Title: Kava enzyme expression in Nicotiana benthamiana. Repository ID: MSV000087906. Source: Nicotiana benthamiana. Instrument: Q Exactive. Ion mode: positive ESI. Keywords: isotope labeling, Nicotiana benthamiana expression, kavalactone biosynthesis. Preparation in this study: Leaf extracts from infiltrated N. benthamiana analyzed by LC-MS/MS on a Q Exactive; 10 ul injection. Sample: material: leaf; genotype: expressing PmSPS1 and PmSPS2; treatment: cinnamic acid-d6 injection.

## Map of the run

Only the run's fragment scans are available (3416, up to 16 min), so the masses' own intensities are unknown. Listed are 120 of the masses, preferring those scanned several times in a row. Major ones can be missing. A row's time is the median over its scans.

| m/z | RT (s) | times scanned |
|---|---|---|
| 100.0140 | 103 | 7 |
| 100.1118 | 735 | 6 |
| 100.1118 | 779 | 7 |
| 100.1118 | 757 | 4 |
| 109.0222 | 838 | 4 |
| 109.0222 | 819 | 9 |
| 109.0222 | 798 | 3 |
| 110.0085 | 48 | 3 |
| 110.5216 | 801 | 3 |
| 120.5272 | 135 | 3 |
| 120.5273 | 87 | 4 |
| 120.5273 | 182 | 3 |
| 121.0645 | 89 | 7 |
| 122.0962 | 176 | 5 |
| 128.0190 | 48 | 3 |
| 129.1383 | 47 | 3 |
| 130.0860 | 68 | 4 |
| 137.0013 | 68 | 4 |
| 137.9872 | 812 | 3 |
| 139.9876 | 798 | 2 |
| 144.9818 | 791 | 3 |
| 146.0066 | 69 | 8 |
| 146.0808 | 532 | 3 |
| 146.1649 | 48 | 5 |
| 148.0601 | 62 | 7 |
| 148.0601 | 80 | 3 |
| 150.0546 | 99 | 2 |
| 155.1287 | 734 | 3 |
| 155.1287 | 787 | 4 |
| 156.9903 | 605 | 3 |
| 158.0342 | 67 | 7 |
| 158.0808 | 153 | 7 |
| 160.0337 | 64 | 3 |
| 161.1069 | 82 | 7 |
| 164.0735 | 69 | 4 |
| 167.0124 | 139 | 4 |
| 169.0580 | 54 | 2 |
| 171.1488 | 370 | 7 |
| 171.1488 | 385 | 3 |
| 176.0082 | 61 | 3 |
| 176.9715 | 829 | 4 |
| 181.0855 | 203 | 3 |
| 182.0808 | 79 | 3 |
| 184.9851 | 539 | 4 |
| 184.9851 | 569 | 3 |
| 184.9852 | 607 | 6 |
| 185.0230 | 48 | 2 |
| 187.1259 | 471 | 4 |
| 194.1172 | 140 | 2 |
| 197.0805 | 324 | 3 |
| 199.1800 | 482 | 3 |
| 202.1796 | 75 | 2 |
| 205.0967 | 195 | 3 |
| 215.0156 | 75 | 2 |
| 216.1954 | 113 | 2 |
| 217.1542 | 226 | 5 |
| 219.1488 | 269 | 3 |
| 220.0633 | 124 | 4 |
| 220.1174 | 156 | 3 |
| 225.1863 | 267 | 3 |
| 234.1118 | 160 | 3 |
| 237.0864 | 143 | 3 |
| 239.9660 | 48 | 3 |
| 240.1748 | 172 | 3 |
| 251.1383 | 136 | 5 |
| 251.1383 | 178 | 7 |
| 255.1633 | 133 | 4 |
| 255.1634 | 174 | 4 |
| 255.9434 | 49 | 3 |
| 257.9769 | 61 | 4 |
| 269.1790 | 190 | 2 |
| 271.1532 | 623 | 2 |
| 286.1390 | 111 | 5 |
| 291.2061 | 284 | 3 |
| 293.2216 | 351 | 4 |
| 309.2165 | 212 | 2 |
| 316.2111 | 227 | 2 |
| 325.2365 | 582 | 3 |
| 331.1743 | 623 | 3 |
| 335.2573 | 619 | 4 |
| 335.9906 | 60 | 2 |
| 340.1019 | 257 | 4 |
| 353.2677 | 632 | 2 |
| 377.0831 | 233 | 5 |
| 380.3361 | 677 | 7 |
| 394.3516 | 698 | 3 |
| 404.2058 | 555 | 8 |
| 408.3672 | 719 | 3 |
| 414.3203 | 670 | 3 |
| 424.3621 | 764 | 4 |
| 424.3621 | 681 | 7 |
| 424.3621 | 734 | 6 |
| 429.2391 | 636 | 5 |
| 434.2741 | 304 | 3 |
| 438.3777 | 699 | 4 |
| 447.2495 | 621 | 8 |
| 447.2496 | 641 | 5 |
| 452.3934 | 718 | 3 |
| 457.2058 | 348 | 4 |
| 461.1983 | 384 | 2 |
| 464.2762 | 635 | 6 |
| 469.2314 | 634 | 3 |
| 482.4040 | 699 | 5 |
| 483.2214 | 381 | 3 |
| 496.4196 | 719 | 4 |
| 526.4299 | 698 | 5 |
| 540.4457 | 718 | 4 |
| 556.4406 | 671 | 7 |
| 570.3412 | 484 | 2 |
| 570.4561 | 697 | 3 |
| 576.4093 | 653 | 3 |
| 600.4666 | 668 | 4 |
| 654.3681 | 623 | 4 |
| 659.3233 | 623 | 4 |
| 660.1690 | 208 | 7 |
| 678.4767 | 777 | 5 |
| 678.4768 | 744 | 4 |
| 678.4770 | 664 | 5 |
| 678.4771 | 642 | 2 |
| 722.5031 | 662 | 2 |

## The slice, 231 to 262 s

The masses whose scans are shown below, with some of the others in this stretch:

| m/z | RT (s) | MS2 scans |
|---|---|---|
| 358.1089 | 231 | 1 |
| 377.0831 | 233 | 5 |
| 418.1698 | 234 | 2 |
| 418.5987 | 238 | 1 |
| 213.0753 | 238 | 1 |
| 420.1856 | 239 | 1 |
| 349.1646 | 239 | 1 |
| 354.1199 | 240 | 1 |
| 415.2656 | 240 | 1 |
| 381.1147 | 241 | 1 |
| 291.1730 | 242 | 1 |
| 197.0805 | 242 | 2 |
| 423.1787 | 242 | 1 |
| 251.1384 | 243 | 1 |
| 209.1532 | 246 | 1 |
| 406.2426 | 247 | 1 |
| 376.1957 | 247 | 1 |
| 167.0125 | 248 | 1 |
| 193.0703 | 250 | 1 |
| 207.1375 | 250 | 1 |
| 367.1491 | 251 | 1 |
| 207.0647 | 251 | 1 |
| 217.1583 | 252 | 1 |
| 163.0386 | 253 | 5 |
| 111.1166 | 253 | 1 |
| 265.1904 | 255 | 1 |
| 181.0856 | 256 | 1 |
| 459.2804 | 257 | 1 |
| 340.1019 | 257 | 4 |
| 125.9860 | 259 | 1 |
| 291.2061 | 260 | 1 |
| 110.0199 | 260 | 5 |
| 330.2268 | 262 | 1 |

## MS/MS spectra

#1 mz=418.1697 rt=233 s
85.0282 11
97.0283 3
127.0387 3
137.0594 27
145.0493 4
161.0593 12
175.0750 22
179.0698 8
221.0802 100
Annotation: Likely formula C18H24O10 ([M+NH4]+, ion C18H28NO10+). Estimated probability 0.99.
Fragment ions: 221.0802 C12H13O4+; 179.0698 C10H11O3+; 175.0750 C11H11O2+; 161.0593 C10H9O2+; 145.0493 C6H9O4+; 137.0594 C8H9O2+; 85.0282 C4H5O2+

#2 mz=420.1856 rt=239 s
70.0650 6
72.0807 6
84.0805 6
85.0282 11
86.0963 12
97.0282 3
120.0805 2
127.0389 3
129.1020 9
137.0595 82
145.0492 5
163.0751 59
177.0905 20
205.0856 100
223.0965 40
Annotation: Composition C18H30NO10+; not identified further. Estimated probability 1.00.
Fragment ions: 223.0965 C12H15O4+; 205.0856 C12H13O3+; 177.0905 C11H13O2+; 163.0751 C10H11O2+; 145.0492 C6H9O4+; 137.0595 C8H9O2+; 85.0282 C4H5O2+

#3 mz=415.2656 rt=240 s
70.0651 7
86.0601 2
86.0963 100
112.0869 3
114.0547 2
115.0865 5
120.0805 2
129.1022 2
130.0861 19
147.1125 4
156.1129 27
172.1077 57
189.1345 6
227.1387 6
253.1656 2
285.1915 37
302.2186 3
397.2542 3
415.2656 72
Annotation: Likely formula C18H34N6O5 ([M+H]+, ion C18H35N6O5+). Estimated probability 0.97. Likely class: Polypeptides.
Fragment ions: 415.2656 C18H35N6O5+ precursor; 285.1915 C13H25N4O3+; 227.1387 C11H19N2O3+; 189.1345 C7H17N4O2+; 172.1077 C7H14N3O2+; 156.1129 C7H14N3O+; 147.1125 C6H15N2O2+; 130.0861 C6H12NO2+; 115.0865 C5H11N2O+; 86.0963 C5H12N+; 70.0651 C4H8N+

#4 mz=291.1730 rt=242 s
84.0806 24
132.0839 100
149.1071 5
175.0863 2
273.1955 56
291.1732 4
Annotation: Likely formula C13H26N2O3S ([M+H]+, ion C13H27N2O3S+). Estimated probability 0.99. Likely class: Carboxylic acids and derivatives.
Fragment ions: 291.1732 C13H27N2O3S+ precursor; 149.1071 C9H13N2+; 132.0839 C6H14NS+; 84.0806 C5H10N+

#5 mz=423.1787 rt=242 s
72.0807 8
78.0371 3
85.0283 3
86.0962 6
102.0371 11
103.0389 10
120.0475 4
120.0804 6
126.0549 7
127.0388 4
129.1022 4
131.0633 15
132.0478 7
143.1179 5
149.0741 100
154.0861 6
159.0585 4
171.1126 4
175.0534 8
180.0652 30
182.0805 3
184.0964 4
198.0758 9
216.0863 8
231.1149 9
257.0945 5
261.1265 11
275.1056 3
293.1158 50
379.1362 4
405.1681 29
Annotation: Likely formula C17H30N2O8S ([M+H]+, ion C17H31N2O8S+). Estimated probability 0.98.
Structure candidates for C17H30N2O8S [M+H]+, most likely first: 0.11 CC(C)(CO)C(O)C(=O)NCCC(=O)NCCSC(=O)CC(O)CCC(=O)O; 0.05 CC(O)(CC(=O)O)CC(=O)SCCNC(=O)CCNC(=O)C(O)C(C)(C)CO (in silico); 0.84 not listed
Fragment ions: 405.1681 C17H29N2O7S+ loss of H2O; 293.1158 C11H21N2O5S+; 261.1265 C11H21N2O3S+; 257.0945 C11H17N2O3S+; 231.1149 C10H19N2O2S+; 216.0863 C9H14NO5+; 198.0758 C9H12NO4+; 184.0964 C9H14NO3+; 180.0652 C9H10NO3+; 171.1126 C8H15N2O2+; 159.0585 C6H11N2OS+; 154.0861 C8H12NO2+; 149.0741 C5H13N2OS+; 143.1179 C7H15N2O+; 132.0478 C5H10NOS+; 131.0633 C5H11N2S+; 127.0388 C6H7O3+; 126.0549 C6H8NO2+; 120.0804 C8H10N+; 103.0389 C4H7O3+; 102.0371 C4H8NS+; 86.0962 C5H12N+; 72.0807 C4H10N+

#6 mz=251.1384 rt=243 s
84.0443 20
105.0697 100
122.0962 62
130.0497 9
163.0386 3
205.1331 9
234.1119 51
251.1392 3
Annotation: Likely formula C13H18N2O3 ([M+H]+, ion C13H19N2O3+). Estimated probability 0.99. Likely class: Carboxylic acids and derivatives.
Structure candidates for C13H18N2O3 [M+H]+, most likely first: 0.23 2-amino-5-oxo-5-(2-phenylethylamino)pentanoic acid, NC(CCC(=O)NCCc1ccccc1)C(=O)O (in silico); 0.77 not listed
Fragment ions: 251.1392 C13H19N2O3+ precursor; 234.1119 C13H16NO3+ loss of NH3; 205.1331 C12H17N2O+ loss of CH2O2; 130.0497 C5H8NO3+; 122.0962 C8H12N+; 105.0697 C8H9+; 84.0443 C4H6NO+

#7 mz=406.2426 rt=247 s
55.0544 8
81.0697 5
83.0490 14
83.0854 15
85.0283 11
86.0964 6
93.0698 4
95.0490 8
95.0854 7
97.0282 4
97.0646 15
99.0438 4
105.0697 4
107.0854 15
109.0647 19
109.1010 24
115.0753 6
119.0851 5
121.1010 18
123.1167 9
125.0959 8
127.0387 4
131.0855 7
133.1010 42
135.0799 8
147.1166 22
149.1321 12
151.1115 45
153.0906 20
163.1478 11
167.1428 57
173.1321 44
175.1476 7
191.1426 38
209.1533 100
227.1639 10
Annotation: Composition C19H36NO8+; not identified further. Estimated probability 1.00. Likely class: Prenol lipids.
Fragment ions: 227.1639 C13H23O3+; 209.1533 C13H21O2+; 191.1426 C13H19O+; 175.1476 C13H19+; 173.1321 C13H17+; 167.1428 C11H19O+; 163.1478 C12H19+; 153.0906 C9H13O2+; 151.1115 C10H15O+; 149.1321 C11H17+; 147.1166 C11H15+; 135.0799 C9H11O+; 133.1010 C10H13+; 131.0855 C10H11+; 127.0387 C6H7O3+; 125.0959 C8H13O+; 123.1167 C9H15+; 121.1010 C9H13+; 119.0851 C9H11+; 115.0753 C6H11O2+; 109.1010 C8H13+; 109.0647 C7H9O+; 107.0854 C8H11+; 99.0438 C5H7O2+; 97.0646 C6H9O+; 95.0854 C7H11+; 95.0490 C6H7O+; 93.0698 C7H9+; 85.0283 C4H5O2+; 83.0854 C6H11+; 83.0490 C5H7O+; 81.0697 C6H9+; 55.0544 C4H7+

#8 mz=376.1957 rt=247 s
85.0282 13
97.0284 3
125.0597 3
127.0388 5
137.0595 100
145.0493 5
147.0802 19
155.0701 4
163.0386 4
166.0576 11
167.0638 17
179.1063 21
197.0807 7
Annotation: [M+NH4]+ of C17H26O8; a weak lead is COc1cc(CCC(C)O)ccc1OC1OC(CO)C(O)C(O)C1O or something close to it. Estimated probability 0.52.
Structure candidates for C17H26O8 [M+NH4]+, most likely first: 0.22 COc1cc(CCC(C)O)ccc1OC1OC(CO)C(O)C(O)C1O; 0.78 not listed
Fragment ions: 197.0807 C10H13O4+; 179.1063 C11H15O2+; 147.0802 C10H11O+; 145.0493 C6H9O4+; 137.0595 C8H9O2+; 127.0388 C6H7O3+; 85.0282 C4H5O2+

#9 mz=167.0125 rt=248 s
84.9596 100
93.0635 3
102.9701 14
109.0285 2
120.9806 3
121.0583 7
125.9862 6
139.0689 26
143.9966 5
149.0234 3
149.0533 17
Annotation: Likely inorganic or metal-containing ion. A better scan would help confirm this. Estimated probability 0.78.

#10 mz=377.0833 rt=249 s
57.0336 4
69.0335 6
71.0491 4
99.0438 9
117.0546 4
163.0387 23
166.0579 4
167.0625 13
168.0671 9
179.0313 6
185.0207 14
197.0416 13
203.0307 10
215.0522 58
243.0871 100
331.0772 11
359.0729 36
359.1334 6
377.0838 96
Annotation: Composition C16H18NaO9+; not identified further. Estimated probability 1.00. Likely class: Organooxygen compounds.
Fragment ions: 377.0838 C16H18NaO9+ precursor; 359.0729 C16H16NaO8+ loss of H2O; 215.0522 C7H12NaO6+; 203.0307 C9H8NaO4+; 197.0416 C7H10NaO5+; 185.0207 C9H6NaO3+; 179.0313 C7H8NaO4+; 163.0387 C9H7O3+; 117.0546 C5H9O3+; 99.0438 C5H7O2+; 69.0335 C4H5O+

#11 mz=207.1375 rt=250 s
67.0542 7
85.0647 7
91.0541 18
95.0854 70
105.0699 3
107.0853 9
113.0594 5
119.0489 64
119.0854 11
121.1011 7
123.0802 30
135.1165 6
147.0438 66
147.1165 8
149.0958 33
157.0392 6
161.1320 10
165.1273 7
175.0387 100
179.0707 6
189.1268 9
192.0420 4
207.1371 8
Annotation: Composition C13H19O2+; not identified further. Estimated probability 0.92.
Fragment ions: 207.1371 C13H19O2+ precursor; 189.1268 C13H17O+ loss of H2O; 165.1273 C11H17O+ loss of C2H2O; 161.1320 C12H17+ loss of CH2O2; 149.0958 C10H13O+ loss of C3H6O; 147.1165 C11H15+ loss of C2H4O2; 135.1165 C10H15+ loss of C3H4O2; 123.0802 C8H11O+ loss of C5H8O; 121.1011 C9H13+ loss of C4H6O2; 119.0854 C9H11+ loss of C4H8O2; 119.0489 C8H7O+ loss of C5H12O; 113.0594 C6H9O2+ loss of C7H10; 107.0853 C8H11+; 95.0854 C7H11+; 91.0541 C7H7+; 85.0647 C5H9O+; 67.0542 C5H7+

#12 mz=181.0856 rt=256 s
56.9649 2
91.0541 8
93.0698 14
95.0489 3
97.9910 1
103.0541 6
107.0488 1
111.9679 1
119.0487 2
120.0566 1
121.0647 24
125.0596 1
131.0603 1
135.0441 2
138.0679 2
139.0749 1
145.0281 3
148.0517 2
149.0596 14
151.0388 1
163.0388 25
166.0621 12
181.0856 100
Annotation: Composition C10H13O3+; not identified further. Estimated probability 1.00.
Structure candidates for C10H14O4 [M+H-H2O]+, most likely first: 0.18 1-(4-hydroxy-3,5-dimethoxyphenyl)ethanol, COc1cc(C(C)O)cc(OC)c1O; 0.04 4-(2-hydroxyethyl)-2,6-dimethoxyphenol, COc1cc(CCO)cc(OC)c1O; 0.78 not listed
Fragment ions: 181.0856 C10H13O3+ precursor; 166.0621 C9H10O3+•; 151.0388 C8H7O3+ loss of C2H6; 149.0596 C9H9O2+ loss of CH4O; 135.0441 C8H7O2+ loss of C2H6O; 121.0647 C8H9O+ loss of C2H4O2; 119.0487 C8H7O+ loss of C2H6O2; 107.0488 C7H7O+ loss of C3H6O2; 103.0541 C8H7+ loss of C2H6O3; 95.0489 C6H7O+ loss of C4H6O2; 93.0698 C7H9+ loss of C3H4O3; 91.0541 C7H7+ loss of C3H6O3

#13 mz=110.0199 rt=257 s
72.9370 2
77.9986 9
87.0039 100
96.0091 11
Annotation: Likely inorganic or metal-containing ion. A better scan would help confirm this. Estimated probability 0.90.

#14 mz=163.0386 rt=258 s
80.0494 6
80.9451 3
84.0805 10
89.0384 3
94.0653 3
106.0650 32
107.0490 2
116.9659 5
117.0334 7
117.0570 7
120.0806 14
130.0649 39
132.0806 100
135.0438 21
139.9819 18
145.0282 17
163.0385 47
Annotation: Mass differences fit H2O to 145.0282, CO to 135.0438. Fragments with one fitting formula: 84.0805 C5H10N+. Formula: undetermined. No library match.

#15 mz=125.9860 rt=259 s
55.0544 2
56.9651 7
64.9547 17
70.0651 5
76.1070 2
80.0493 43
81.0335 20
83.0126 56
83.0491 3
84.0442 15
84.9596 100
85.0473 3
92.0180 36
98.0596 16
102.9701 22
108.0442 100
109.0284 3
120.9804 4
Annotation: Formula: undetermined. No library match.

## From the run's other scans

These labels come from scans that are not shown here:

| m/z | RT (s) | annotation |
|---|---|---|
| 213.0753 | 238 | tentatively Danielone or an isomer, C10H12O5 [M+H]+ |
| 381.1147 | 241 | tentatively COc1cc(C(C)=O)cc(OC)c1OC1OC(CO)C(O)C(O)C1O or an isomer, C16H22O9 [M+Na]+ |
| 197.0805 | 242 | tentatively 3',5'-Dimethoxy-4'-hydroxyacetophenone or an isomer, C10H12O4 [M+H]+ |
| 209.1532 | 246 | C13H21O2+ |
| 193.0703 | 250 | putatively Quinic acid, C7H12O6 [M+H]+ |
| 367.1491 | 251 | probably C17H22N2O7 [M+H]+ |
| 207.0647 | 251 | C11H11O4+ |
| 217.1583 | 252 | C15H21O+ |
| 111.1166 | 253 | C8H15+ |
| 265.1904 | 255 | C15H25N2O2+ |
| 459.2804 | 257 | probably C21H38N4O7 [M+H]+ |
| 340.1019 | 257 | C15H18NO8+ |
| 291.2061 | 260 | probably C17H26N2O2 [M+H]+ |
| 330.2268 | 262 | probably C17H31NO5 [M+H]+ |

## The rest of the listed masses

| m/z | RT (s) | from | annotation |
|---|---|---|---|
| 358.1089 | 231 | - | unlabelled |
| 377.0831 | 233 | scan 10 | C16H18NaO9+ |
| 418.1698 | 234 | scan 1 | probably C18H24O10 [M+NH4]+ |
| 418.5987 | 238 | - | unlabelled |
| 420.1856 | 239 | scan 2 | C18H30NO10+ |
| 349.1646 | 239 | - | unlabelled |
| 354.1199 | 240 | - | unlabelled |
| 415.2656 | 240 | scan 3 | probably C18H34N6O5 [M+H]+ |
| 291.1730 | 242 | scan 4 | probably C13H26N2O3S [M+H]+ |
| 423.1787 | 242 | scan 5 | probably C17H30N2O8S [M+H]+ |
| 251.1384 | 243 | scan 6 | probably C13H18N2O3 [M+H]+ |
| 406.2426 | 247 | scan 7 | C19H36NO8+ |
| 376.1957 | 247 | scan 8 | tentatively COc1cc(CCC(C)O)ccc1OC1OC(CO)C(O)C(O)C1O or an isomer, C17H26O8 [M+NH4]+ |
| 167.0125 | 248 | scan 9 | probably an inorganic or metal-containing ion |
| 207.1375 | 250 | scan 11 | C13H19O2+ |
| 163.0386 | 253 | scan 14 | unlabelled |
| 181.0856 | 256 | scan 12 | C10H13O3+ |
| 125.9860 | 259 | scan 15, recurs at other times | unlabelled (perhaps background, or a peak's tail) |
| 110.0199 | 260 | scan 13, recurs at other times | probably an inorganic or metal-containing ion (perhaps background, or a peak's tail) |